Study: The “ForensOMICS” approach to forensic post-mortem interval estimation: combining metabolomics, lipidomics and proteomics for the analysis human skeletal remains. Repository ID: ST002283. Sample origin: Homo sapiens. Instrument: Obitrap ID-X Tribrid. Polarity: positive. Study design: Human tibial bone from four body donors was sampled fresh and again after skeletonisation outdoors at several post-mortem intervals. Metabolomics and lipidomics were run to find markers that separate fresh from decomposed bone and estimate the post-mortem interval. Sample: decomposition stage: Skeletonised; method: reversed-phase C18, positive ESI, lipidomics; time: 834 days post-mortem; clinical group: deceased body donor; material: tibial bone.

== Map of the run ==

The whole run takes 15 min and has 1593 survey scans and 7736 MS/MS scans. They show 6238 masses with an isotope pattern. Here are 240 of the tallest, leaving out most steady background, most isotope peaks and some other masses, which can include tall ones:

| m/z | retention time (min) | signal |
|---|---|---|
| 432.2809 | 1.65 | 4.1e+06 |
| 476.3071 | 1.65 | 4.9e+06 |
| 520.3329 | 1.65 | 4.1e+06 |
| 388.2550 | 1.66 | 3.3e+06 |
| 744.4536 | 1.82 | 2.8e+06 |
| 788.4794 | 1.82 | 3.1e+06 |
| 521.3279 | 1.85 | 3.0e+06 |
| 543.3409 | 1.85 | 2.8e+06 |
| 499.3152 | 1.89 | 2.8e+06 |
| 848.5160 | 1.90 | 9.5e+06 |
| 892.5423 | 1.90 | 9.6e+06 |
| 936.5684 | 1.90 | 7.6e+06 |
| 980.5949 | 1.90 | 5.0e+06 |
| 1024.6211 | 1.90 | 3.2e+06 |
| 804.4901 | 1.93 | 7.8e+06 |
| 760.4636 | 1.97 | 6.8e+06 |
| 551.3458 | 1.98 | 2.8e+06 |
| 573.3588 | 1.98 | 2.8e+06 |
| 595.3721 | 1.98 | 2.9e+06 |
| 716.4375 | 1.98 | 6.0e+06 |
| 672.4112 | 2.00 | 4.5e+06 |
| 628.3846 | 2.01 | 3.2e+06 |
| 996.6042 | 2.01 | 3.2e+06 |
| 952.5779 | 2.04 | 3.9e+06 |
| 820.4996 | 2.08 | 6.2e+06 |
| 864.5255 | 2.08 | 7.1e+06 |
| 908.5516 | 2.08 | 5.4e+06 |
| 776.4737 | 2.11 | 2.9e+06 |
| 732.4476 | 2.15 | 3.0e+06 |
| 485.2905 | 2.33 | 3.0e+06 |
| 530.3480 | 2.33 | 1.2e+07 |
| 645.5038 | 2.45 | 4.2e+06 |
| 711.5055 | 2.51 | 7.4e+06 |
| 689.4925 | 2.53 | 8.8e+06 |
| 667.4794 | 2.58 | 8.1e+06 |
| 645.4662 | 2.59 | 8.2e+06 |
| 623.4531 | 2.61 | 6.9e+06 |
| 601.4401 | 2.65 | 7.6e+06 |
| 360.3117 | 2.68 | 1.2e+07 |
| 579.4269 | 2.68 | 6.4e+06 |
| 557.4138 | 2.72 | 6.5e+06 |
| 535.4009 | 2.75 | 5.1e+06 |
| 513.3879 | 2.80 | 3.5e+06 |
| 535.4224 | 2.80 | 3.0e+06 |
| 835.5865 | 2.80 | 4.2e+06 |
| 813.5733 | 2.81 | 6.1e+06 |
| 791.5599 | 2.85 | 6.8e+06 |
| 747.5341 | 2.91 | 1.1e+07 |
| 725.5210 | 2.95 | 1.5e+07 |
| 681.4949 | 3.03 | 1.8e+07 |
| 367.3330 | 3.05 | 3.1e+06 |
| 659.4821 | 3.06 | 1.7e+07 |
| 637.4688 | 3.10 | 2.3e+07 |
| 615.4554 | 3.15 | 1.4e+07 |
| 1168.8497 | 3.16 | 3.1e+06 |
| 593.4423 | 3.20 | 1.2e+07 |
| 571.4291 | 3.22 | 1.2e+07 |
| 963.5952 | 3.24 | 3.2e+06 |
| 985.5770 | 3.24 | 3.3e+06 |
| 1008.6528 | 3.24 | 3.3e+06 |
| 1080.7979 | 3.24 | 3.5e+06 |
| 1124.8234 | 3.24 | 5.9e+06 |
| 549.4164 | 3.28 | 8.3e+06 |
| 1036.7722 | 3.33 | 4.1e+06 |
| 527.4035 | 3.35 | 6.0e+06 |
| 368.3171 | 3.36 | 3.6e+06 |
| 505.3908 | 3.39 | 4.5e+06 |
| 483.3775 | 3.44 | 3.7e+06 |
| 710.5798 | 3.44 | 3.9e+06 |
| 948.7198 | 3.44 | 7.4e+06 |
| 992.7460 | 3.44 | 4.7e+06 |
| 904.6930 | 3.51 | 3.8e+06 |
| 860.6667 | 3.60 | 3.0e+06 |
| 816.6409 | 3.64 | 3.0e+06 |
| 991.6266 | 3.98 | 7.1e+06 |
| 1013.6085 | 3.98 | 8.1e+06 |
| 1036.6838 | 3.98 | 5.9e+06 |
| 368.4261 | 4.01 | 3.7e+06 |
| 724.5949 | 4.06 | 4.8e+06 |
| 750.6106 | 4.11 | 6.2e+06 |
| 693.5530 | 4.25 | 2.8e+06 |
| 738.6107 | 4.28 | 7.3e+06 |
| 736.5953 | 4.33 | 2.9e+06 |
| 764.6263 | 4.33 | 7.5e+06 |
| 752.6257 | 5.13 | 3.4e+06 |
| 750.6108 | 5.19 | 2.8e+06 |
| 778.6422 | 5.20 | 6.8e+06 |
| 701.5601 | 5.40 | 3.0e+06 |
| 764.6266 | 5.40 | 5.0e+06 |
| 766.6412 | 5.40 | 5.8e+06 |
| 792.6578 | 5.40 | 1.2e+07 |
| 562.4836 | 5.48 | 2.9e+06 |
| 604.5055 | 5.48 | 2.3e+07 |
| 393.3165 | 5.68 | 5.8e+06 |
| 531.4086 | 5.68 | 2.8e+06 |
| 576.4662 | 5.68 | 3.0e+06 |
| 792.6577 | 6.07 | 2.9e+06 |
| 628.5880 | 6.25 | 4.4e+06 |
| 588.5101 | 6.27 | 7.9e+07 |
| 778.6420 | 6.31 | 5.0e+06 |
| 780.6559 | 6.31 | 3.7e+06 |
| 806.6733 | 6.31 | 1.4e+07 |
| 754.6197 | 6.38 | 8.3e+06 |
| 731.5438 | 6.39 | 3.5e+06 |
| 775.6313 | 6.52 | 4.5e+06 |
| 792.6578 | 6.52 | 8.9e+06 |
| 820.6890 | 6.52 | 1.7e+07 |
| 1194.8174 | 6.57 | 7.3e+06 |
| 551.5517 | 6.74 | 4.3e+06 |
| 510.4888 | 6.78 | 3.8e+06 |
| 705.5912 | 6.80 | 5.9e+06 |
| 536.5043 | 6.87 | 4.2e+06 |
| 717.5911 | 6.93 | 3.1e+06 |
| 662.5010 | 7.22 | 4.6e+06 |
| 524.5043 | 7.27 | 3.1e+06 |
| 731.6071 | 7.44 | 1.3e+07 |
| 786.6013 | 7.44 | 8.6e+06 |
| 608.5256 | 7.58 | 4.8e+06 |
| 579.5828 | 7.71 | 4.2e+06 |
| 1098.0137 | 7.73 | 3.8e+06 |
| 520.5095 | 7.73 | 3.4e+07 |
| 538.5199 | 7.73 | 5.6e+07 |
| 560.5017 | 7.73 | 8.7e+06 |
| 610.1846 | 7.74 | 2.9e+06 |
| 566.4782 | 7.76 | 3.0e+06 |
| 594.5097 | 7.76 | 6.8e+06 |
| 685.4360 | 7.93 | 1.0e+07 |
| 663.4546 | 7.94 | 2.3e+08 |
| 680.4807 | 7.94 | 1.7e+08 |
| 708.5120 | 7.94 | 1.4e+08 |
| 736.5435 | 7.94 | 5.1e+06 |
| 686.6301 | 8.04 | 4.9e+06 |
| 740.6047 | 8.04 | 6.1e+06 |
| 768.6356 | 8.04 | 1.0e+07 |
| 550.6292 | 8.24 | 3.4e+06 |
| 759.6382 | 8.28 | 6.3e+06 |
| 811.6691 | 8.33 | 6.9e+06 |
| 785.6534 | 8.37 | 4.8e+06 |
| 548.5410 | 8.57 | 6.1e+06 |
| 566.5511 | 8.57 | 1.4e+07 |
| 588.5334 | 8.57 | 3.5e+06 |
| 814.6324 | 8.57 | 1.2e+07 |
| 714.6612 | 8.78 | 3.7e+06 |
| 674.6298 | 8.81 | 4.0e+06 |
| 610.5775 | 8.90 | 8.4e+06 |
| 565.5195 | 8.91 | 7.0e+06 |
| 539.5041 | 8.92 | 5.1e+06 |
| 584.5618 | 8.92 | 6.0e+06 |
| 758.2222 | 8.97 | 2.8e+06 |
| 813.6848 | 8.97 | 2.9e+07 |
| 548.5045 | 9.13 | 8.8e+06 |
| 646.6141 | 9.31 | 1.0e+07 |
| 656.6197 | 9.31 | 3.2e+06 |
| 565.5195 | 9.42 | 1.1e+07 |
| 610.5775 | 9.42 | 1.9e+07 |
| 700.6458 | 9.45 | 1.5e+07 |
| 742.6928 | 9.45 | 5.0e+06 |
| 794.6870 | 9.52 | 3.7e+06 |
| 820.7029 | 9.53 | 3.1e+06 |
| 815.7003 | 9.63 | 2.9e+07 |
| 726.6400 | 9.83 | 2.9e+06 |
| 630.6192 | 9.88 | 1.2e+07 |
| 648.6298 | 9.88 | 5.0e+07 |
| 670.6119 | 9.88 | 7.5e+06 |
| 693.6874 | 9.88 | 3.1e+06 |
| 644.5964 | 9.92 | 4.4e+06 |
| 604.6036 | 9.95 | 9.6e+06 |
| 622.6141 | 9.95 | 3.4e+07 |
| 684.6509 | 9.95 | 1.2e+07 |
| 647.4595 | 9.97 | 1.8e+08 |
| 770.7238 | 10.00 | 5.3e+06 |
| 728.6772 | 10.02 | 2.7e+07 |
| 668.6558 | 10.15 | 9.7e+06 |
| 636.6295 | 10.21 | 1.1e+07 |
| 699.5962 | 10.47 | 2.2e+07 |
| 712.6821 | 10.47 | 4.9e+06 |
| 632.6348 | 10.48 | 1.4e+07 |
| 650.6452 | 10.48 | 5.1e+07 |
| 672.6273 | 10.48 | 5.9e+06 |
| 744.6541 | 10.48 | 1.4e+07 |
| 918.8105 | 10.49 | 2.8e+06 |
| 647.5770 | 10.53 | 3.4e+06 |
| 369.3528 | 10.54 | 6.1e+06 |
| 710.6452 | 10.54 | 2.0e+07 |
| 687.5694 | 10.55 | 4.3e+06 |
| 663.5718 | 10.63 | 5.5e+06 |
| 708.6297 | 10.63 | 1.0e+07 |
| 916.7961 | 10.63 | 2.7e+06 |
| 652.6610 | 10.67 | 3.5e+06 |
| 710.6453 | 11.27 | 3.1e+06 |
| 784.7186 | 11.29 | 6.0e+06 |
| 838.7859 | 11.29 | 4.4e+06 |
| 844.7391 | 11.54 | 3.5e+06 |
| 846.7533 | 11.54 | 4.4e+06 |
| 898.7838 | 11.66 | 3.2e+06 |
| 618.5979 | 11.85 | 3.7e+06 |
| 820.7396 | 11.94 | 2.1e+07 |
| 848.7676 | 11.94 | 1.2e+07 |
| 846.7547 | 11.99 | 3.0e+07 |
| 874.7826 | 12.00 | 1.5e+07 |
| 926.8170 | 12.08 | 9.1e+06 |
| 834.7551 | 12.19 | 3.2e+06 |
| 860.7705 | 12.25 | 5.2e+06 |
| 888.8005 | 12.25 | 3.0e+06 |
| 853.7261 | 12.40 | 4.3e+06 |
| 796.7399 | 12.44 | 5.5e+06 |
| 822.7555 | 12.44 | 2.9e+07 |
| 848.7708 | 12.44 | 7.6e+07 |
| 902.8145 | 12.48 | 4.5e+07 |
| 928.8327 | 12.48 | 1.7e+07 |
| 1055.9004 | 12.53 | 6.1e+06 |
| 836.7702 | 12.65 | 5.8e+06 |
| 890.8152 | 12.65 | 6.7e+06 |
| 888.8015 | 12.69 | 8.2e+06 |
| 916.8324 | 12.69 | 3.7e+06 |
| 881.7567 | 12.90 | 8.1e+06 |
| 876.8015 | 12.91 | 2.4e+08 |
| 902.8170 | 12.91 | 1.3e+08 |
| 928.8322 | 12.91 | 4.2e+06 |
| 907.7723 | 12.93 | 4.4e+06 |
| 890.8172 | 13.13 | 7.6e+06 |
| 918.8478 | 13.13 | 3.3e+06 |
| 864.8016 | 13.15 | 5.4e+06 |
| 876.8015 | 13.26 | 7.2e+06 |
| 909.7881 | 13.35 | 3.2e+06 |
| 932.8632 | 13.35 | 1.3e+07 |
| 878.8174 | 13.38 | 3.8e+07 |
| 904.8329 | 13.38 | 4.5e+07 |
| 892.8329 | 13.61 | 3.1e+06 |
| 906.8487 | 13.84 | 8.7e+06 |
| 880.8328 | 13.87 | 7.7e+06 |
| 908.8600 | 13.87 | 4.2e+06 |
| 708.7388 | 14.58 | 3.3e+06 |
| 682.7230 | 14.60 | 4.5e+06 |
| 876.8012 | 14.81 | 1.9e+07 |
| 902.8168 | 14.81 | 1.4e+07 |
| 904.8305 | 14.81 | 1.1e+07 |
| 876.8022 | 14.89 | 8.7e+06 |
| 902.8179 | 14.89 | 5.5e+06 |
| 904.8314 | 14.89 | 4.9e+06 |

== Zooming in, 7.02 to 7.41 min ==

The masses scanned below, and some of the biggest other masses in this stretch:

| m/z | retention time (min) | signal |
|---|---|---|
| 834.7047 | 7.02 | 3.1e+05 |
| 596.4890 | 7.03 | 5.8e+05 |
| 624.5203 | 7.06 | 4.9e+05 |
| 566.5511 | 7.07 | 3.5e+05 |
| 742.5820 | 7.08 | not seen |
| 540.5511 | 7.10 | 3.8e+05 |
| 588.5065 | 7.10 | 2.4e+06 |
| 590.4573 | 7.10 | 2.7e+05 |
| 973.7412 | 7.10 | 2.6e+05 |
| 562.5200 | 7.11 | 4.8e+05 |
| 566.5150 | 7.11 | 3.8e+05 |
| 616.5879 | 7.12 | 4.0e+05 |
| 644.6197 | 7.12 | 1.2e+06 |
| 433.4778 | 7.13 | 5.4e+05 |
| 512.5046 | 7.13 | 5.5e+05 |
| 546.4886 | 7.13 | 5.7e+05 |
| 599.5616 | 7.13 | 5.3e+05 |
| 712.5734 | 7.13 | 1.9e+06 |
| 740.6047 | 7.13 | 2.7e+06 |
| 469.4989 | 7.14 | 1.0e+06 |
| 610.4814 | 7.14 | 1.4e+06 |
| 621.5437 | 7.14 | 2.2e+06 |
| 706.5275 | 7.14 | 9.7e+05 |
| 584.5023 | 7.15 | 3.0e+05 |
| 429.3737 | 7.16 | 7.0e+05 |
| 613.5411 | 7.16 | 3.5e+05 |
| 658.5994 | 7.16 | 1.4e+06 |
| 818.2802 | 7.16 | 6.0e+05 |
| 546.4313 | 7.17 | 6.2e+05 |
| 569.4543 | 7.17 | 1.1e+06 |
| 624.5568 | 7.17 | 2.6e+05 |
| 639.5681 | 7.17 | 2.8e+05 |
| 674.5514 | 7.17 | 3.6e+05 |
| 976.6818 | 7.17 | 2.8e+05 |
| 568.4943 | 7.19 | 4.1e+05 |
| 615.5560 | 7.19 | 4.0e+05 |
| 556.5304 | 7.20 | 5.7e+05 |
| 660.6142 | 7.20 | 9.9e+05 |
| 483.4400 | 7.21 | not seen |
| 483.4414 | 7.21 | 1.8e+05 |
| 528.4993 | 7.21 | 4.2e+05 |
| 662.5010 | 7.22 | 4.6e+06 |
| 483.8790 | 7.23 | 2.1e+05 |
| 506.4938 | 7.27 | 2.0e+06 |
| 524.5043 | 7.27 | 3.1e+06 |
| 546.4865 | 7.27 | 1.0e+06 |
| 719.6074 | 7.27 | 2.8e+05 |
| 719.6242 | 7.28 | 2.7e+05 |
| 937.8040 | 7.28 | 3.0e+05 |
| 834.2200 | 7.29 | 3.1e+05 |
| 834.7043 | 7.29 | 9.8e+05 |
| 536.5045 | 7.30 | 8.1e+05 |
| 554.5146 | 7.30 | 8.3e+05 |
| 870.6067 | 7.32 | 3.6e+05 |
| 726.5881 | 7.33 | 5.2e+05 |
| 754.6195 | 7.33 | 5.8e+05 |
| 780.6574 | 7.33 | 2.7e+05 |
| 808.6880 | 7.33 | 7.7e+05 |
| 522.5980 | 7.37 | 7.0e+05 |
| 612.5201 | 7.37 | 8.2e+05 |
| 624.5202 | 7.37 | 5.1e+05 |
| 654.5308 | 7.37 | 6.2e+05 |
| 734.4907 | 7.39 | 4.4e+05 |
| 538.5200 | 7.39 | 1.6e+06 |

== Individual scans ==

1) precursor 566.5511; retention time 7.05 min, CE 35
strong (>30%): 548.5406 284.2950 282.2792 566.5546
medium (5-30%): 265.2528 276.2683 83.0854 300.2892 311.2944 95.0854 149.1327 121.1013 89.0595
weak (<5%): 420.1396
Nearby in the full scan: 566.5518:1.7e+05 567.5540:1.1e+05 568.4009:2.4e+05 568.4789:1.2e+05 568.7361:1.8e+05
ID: Ion C36H72NO3+, likely [M+H]+ of C36H71NO3; structure open.
Fragment ions: 83.0854 = C6H11+; 95.0854 = C7H11+; 121.1013 = C9H13+; 149.1327 = C11H17+; 265.2528 = C18H33O+; 276.2683 = C19H34N+; 282.2792 = C18H36NO+; 284.2950 = C18H38NO+; 300.2892 = C18H38NO2+; 311.2944 = C20H39O2+; 548.5406 = C36H70NO2+ (H2O lost); 566.5546 = C36H72NO3+ precursor

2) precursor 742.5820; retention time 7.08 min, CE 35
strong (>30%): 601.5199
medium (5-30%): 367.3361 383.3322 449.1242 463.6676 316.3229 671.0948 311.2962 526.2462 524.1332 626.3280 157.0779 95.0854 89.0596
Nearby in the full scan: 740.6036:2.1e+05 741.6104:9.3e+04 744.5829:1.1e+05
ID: Small ions: 95.0854 C7H11+, 89.0596 C4H9O2+.

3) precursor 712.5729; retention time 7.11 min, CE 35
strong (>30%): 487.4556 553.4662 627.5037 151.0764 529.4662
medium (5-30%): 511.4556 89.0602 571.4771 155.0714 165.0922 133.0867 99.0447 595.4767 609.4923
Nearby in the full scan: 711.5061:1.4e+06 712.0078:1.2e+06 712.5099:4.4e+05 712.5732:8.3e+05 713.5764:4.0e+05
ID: Small ions: 89.0602 C4H9O2+. Possible markers: 89.0602 (polyethylene glycol unit). The spectrum may be mixed.

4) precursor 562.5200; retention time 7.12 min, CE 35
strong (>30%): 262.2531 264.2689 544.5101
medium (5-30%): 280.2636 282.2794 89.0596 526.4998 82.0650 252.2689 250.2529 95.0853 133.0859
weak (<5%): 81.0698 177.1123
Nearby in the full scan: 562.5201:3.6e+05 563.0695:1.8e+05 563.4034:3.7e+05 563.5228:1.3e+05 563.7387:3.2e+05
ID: Lipid: Cer 36:3;O2 (C36H67NO3, [M+H]+).
Fragment ions: 81.0698 = C6H9+; 82.0650 = C5H8N+; 95.0853 = C7H11+; 250.2529 = C17H32N+; 252.2689 = C17H34N+; 262.2531 = C18H32N+; 264.2689 = C18H34N+; 280.2636 = C18H34NO+; 282.2794 = C18H36NO+; 526.4998 = C36H64NO+ (2 H2O lost); 544.5101 = C36H66NO2+ (H2O lost)

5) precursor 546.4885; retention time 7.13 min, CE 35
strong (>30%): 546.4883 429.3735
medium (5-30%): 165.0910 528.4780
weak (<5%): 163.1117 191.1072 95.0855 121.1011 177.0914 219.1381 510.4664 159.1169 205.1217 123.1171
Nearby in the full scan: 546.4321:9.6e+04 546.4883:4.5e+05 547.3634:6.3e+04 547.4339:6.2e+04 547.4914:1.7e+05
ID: Tentative composition C35H64NO3+. This scan alone may not settle the call.
Fragment ions: 95.0855 = C7H11+; 121.1011 = C9H13+; 123.1171 = C9H15+; 159.1169 = C12H15+; 163.1117 = C11H15O+; 165.0910 = C10H13O2+; 177.0914 = C11H13O2+; 191.1072 = C12H15O2+; 205.1217 = C13H17O2+; 219.1381 = C14H19O2+; 429.3735 = C29H49O2+; 510.4664 = C35H60NO+ (2 H2O lost); 528.4780 = C35H62NO2+ (H2O lost); 546.4883 = C35H64NO3+ precursor

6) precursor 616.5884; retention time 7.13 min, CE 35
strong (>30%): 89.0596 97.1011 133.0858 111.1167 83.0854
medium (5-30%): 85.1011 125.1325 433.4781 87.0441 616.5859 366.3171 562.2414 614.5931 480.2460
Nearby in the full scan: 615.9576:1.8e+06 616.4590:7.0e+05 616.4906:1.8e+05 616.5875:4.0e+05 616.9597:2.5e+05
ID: Small ions: 125.1325 C9H17+, 111.1167 C8H15+, 97.1011 C7H13+, 89.0596 C4H9O2+, 87.0441 C4H7O2+, 85.1011 C6H13+, 83.0854 C6H11+. Possible markers: 89.0596 (polyethylene glycol unit). The spectrum may be mixed.

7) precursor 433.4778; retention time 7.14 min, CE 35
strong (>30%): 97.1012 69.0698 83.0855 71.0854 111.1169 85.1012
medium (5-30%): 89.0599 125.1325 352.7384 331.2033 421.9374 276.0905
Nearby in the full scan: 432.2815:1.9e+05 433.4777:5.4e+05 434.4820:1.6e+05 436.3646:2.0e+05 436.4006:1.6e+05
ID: Candidate ion formulas, none certain: C31H61+, score 0.70. Assuming C31H61+: assigned ions: 125.1325 C9H17+, 111.1169 C8H15+, 97.1012 C7H13+, 85.1012 C6H13+, 83.0855 C6H11+, 71.0854 C5H11+, 69.0698 C5H9+.

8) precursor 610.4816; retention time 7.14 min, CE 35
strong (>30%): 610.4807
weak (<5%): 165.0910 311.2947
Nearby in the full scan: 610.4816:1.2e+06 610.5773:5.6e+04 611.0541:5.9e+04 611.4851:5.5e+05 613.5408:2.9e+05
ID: Tentative composition C37H65NNaO4+. This ion alone may not settle the call.
Fragment ions: 165.0910 = C10H13O2+; 311.2947 = C20H39O2+; 610.4807 = C37H65NNaO4+ precursor

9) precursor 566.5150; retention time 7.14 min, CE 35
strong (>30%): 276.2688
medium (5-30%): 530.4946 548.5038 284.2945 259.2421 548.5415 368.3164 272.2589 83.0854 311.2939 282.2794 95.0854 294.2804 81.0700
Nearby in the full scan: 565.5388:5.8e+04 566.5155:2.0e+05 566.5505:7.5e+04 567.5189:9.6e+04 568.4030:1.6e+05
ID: Ion formula C35H68NO4+; adduct and structure open.
Fragment ions: 81.0700 = C6H9+; 83.0854 = C6H11+; 95.0854 = C7H11+; 259.2421 = C19H31+; 272.2589 = C16H34NO2+; 276.2688 = C19H34N+; 282.2794 = C18H36NO+; 284.2945 = C18H38NO+; 311.2939 = C20H39O2+; 368.3164 = C22H42NO3+; 530.4946 = C35H64NO2+ (2 H2O lost); 548.5038 = C35H66NO3+ (H2O lost)

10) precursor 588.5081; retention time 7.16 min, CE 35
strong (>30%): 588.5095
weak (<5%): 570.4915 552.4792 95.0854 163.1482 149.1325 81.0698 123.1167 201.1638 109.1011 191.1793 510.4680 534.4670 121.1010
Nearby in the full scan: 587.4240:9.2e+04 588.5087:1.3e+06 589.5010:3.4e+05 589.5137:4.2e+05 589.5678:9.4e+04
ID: Tentative composition C36H66N3O3+. This scan alone may not settle the call.
Fragment ions: 81.0698 = C6H9+; 95.0854 = C7H11+; 109.1011 = C8H13+; 121.1010 = C9H13+; 123.1167 = C9H15+; 149.1325 = C11H17+; 163.1482 = C12H19+; 191.1793 = C14H23+; 201.1638 = C15H21+; 510.4680 = C35H60NO+ (CH6N2O2 lost); 588.5095 = C36H66N3O3+ precursor

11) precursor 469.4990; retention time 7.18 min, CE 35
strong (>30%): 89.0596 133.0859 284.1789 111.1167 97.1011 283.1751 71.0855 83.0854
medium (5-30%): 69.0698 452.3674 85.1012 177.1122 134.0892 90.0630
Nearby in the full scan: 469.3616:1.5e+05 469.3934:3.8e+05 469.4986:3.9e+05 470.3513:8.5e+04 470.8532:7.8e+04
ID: Ion C31H65O2+, likely [M+H]+ of C31H64O2; structure open. This scan alone may not settle the call. The spectrum may be mixed.
Structure candidates for C31H64O2 [M+H]+, most likely first: hentriacontane-1,16-diol, CCCCCCCCCCCCCCCC(O)CCCCCCCCCCCCCCCO: 6%; OCCCCCCCCCCCCCCCCCCCCCCCCCCCCCCCO (in silico): 5%; something else: 89%
Fragment ions: 69.0698 = C5H9+; 71.0855 = C5H11+; 83.0854 = C6H11+; 85.1012 = C6H13+; 97.1011 = C7H13+; 111.1167 = C8H15+

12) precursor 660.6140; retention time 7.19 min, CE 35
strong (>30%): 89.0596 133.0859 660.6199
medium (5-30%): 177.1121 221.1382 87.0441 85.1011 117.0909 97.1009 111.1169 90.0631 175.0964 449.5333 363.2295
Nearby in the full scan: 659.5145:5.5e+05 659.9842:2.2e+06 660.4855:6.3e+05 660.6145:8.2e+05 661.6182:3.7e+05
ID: Small ions: 117.0909 C6H13O2+, 111.1169 C8H15+, 97.1009 C7H13+, 89.0596 C4H9O2+, 87.0441 C4H7O2+, 85.1011 C6H13+. Possible markers: 89.0596 (polyethylene glycol unit). The spectrum may be mixed.

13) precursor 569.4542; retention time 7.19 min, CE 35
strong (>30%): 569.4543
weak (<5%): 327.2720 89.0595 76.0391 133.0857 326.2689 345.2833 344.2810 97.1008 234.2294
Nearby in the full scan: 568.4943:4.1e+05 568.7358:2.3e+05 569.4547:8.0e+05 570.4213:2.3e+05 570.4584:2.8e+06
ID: Small ions: 97.1008 C7H13+, 89.0595 C4H9O2+, 76.0391 C2H6NO2+. Possible markers: 89.0595 (polyethylene glycol unit).

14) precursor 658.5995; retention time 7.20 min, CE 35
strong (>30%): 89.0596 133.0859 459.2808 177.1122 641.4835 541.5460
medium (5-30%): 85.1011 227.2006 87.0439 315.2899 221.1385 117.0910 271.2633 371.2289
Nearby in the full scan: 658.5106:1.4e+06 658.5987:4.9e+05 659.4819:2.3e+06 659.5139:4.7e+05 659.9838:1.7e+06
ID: Small ions: 117.0910 C6H13O2+, 89.0596 C4H9O2+, 87.0439 C4H7O2+, 85.1011 C6H13+. Possible markers: 89.0596 (polyethylene glycol unit). The spectrum may be mixed.

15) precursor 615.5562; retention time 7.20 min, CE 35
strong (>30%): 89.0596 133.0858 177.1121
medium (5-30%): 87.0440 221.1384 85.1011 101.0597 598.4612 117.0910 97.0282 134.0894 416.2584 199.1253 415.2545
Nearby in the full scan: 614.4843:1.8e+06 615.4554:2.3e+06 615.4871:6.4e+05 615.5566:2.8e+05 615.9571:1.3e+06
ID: Small ions: 117.0910 C6H13O2+, 101.0597 C5H9O2+, 97.0282 C5H5O2+, 89.0596 C4H9O2+, 87.0440 C4H7O2+, 85.1011 C6H13+. Possible markers: 89.0596 (polyethylene glycol unit). The spectrum may be mixed.

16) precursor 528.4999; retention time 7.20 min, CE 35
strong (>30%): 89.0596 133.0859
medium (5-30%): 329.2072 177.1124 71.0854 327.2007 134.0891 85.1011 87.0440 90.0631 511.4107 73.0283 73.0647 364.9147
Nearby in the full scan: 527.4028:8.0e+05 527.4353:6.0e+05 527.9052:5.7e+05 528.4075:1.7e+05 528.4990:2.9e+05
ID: Small ions: 89.0596 C4H9O2+, 87.0440 C4H7O2+, 85.1011 C6H13+, 73.0647 C4H9O+, 73.0283 C3H5O2+, 71.0854 C5H11+. Possible markers: 89.0596 (polyethylene glycol unit). The spectrum may be mixed.

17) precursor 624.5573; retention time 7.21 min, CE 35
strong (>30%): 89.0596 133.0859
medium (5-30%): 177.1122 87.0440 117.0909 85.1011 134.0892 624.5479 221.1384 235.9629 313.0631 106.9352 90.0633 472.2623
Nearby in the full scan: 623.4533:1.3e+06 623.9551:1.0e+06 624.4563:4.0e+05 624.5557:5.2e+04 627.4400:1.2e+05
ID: Small ions: 117.0909 C6H13O2+, 89.0596 C4H9O2+, 87.0440 C4H7O2+, 85.1011 C6H13+. Possible markers: 89.0596 (polyethylene glycol unit). The spectrum may be mixed.

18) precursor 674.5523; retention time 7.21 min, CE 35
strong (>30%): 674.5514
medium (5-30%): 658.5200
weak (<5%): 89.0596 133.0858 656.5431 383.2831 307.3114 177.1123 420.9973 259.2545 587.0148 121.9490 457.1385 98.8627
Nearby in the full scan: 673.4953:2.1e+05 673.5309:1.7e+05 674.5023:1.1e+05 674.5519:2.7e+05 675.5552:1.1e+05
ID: Small ions: 89.0596 C4H9O2+. Possible markers: 89.0596 (polyethylene glycol unit).

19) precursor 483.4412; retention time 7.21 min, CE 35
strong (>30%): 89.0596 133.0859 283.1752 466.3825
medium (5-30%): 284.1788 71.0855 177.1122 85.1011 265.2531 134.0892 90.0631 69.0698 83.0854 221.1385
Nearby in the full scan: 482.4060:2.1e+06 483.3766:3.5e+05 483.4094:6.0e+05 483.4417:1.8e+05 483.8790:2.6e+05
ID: Small ions: 89.0596 C4H9O2+, 85.1011 C6H13+, 83.0854 C6H11+, 71.0855 C5H11+, 69.0698 C5H9+. Possible markers: 89.0596 (polyethylene glycol unit). The spectrum may be mixed.

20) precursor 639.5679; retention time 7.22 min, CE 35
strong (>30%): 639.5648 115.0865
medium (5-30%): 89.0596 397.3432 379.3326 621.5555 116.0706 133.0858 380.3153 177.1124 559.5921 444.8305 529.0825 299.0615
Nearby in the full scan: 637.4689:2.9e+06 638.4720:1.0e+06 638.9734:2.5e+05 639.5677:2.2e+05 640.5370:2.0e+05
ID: Ion C38H75N2O5+, likely [M+H]+ of C38H74N2O5; structure open. Likely class: Carboxylic acids and derivatives. The spectrum may be mixed.
Structure candidates for C38H74N2O5 [M+H]+, most likely first: CCCCCCCCCCCCCCC(=O)OC(CCCCCCCCC)CCCCCCCC(=O)NC(CCCN)C(=O)O: 26%; CCCCCCCCCCCCCCCC(CC(=O)NC(CCCN)C(=O)O)OC(=O)CCCCCCCCCCCC(C)C (in silico): 4%; something else: 70%
Fragment ions: 115.0865 = C5H11N2O+; 116.0706 = C5H10NO2+; 379.3326 = C23H43N2O2+; 380.3153 = C23H42NO3+; 397.3432 = C23H45N2O3+; 621.5555 = C38H73N2O4+ (H2O lost); 639.5648 = C38H75N2O5+ precursor

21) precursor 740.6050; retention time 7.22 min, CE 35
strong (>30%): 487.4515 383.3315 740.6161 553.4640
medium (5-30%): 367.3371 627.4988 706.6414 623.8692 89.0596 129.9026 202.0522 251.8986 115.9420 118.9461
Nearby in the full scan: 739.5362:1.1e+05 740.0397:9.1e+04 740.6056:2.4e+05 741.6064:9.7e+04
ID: Tentative composition C43H82NO8+. This scan alone may not settle the call.
Fragment ions: 367.3371 = C27H43+; 383.3315 = C27H43O+; 487.4515 = C33H59O2+; 627.4988 = C40H67O5+

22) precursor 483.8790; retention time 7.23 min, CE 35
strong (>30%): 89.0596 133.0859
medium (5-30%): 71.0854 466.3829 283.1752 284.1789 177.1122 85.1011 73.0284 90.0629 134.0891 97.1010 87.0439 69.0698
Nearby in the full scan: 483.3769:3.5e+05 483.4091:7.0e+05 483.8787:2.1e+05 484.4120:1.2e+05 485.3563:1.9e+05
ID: Small ions: 97.1010 C7H13+, 89.0596 C4H9O2+, 87.0439 C4H7O2+, 85.1011 C6H13+, 73.0284 C3H5O2+, 71.0854 C5H11+, 69.0698 C5H9+. Possible markers: 89.0596 (polyethylene glycol unit). The spectrum may be mixed.

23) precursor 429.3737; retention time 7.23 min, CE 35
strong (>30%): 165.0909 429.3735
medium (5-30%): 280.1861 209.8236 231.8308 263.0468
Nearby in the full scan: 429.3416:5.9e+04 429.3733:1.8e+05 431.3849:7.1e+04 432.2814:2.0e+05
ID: Appears at about the same time as scan 5, which has this ion among its fragments, so it may be a piece formed before the scan. From this scan alone: Ion formula C29H49O2+; adduct and structure open. This scan alone may not settle the call.
Structure candidates for C29H48O2 [M+H]+, most likely first: Cc1c(C)c2c(c(C)c1O)CCC(C)(C=CCC(C)CCCC(C)CCCC(C)C)O2: 23%; something else: 77%
Fragment ions: 165.0909 = C10H13O2+; 429.3735 = C29H49O2+ precursor

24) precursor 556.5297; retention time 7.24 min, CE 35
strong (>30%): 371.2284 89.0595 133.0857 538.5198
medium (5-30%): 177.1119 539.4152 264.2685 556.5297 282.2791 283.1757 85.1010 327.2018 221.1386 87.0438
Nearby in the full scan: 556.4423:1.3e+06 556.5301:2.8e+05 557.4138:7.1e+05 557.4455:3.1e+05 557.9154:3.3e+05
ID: Tentative composition C34H70NO4+. The spectrum may be mixed.
Fragment ions: 85.1010 = C6H13+; 87.0438 = C4H7O2+; 264.2685 = C18H34N+; 282.2791 = C18H36NO+; 538.5198 = C34H68NO3+ (H2O lost); 556.5297 = C34H70NO4+ precursor

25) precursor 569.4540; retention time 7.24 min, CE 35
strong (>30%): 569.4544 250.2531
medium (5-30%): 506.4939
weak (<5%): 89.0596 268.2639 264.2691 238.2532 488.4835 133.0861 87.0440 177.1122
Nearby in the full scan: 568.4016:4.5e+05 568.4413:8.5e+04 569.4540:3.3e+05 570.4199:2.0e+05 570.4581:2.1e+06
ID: Small ions: 89.0596 C4H9O2+.

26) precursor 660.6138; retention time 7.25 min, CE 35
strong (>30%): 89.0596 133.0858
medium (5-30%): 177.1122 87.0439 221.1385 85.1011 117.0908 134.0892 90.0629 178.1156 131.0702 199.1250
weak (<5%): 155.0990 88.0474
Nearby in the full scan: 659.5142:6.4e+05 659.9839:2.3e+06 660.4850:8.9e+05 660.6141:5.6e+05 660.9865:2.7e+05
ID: Small ions: 131.0702 C6H11O3+, 117.0908 C6H13O2+, 89.0596 C4H9O2+, 87.0439 C4H7O2+, 85.1011 C6H13+. Possible markers: 89.0596 (polyethylene glycol unit). The spectrum may be mixed.

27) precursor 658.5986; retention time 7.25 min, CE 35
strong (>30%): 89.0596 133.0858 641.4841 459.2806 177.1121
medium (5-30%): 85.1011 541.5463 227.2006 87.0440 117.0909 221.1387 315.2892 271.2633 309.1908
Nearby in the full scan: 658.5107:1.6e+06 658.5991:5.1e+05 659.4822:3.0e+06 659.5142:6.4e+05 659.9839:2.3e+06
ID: Small ions: 117.0909 C6H13O2+, 89.0596 C4H9O2+, 87.0440 C4H7O2+, 85.1011 C6H13+. Possible markers: 89.0596 (polyethylene glycol unit). The spectrum may be mixed.

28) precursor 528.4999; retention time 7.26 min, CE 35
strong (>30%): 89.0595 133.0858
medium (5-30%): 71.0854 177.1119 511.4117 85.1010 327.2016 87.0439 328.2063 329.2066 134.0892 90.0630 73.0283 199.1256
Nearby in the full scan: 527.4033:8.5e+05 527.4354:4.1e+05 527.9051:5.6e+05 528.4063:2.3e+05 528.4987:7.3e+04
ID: Small ions: 89.0595 C4H9O2+, 87.0439 C4H7O2+, 85.1010 C6H13+, 73.0283 C3H5O2+, 71.0854 C5H11+. Possible markers: 89.0595 (polyethylene glycol unit). The spectrum may be mixed.

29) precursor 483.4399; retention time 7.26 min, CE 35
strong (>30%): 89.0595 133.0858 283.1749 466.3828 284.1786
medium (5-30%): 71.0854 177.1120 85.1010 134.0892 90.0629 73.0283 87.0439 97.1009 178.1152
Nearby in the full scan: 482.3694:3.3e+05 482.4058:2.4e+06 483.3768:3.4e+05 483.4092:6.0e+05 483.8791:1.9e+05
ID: Small ions: 97.1009 C7H13+, 89.0595 C4H9O2+, 87.0439 C4H7O2+, 85.1010 C6H13+, 73.0283 C3H5O2+, 71.0854 C5H11+. Possible markers: 89.0595 (polyethylene glycol unit).

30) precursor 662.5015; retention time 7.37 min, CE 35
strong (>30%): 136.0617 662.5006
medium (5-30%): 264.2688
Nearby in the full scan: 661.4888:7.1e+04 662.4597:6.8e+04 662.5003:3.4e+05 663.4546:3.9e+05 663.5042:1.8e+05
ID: Tentative composition C40H64N5O3+.
Fragment ions: 136.0617 = C5H6N5+; 264.2688 = C18H34N+; 662.5006 = C40H64N5O3+ precursor

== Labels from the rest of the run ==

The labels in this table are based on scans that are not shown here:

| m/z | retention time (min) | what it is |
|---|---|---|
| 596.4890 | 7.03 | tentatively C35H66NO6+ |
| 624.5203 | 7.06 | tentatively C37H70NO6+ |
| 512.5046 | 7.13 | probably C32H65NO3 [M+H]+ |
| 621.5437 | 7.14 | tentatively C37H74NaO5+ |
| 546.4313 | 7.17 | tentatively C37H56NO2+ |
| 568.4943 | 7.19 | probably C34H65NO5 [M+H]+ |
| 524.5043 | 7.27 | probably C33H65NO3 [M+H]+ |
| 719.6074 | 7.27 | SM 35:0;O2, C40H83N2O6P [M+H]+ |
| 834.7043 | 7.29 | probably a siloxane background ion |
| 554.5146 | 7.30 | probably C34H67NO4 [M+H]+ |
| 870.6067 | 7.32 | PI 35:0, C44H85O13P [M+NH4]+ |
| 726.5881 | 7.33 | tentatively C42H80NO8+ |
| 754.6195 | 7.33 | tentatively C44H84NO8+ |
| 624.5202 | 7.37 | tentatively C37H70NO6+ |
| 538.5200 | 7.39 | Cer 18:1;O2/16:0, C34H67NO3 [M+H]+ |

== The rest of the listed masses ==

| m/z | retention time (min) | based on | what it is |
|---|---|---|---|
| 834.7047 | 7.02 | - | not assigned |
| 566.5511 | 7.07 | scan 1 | probably C36H71NO3 [M+H]+ |
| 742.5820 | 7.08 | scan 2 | not assigned |
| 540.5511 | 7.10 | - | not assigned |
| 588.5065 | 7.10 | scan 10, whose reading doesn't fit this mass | not assigned |
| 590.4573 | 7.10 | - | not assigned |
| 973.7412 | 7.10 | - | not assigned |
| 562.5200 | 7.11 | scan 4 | Cer 36:3;O2, C36H67NO3 [M+H]+ |
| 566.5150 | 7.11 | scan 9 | C35H68NO4+ |
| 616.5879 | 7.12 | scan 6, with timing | probably [M+NH4]+ of the molecule that gives 621.5437 (tentatively C37H74O5) |
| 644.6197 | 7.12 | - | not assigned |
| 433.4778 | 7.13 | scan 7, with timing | probably [M+H-2H2O]+ of the molecule that gives 469.4989 (C31H64O2) |
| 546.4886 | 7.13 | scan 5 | tentatively C35H64NO3+ |
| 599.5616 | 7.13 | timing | probably [M+H]+ of the molecule that gives 621.5437 (tentatively C37H74O5) |
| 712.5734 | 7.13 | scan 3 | not assigned |
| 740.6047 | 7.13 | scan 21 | tentatively C43H82NO8+ |
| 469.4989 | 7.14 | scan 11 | probably C31H64O2 [M+H]+ (the spectrum may be mixed) |
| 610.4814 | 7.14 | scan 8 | tentatively C37H65NNaO4+ |
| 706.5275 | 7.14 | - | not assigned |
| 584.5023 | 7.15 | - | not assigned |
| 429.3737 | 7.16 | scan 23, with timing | C29H49O2+, probably an in-source fragment of the molecule that gives 546.4886 (tentatively C35H64NO3+) |
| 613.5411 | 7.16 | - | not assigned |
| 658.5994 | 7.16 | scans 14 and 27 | not assigned |
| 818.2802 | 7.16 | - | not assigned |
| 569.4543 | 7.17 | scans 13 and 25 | not assigned |
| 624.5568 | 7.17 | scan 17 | not assigned |
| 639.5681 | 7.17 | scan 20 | probably C38H74N2O5 [M+H]+ (the spectrum may be mixed) |
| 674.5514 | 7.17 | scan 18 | not assigned |
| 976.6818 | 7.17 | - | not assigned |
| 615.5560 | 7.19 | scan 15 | not assigned |
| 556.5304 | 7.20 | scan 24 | tentatively C34H70NO4+ (the spectrum may be mixed) |
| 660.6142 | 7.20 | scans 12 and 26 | not assigned |
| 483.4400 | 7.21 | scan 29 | not assigned |
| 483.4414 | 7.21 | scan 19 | not assigned |
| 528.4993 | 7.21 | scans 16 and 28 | not assigned |
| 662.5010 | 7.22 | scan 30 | tentatively C40H64N5O3+ |
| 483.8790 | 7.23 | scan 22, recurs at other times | not assigned (perhaps background, or a peak's tail) |
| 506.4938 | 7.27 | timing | probably [M+H-H2O]+ of the molecule that gives 524.5043 (C33H65NO3) |
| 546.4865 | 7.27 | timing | probably [M+Na]+ of the molecule that gives 524.5043 (C33H65NO3) |
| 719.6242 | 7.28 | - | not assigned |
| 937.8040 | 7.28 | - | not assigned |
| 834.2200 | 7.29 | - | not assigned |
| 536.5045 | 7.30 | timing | probably [M+H-H2O]+ of the molecule that gives 554.5146 (C34H67NO4) |
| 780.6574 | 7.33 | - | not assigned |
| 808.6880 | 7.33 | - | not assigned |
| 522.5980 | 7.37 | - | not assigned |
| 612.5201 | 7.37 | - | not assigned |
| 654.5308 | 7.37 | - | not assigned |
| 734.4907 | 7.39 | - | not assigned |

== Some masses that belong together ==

- At 7.14 min, 2 masses probably come from one molecule, C31H64O2: 469.4989 [M+H]+ and 433.4778 [M+H-2H2O]+.
- At 7.14 min, 3 masses probably come from one molecule, C37H74O5: 621.5437 [M+Na]+, 599.5616 [M+H]+ and 616.5879 [M+NH4]+.
- At 7.27 min, 3 masses probably come from one molecule, C33H65NO3: 524.5043 [M+H]+, 546.4865 [M+Na]+ and 506.4938 [M+H-H2O]+.
- At 7.30 min, 2 masses probably come from one molecule, C34H67NO4: 554.5146 [M+H]+ and 536.5045 [M+H-H2O]+.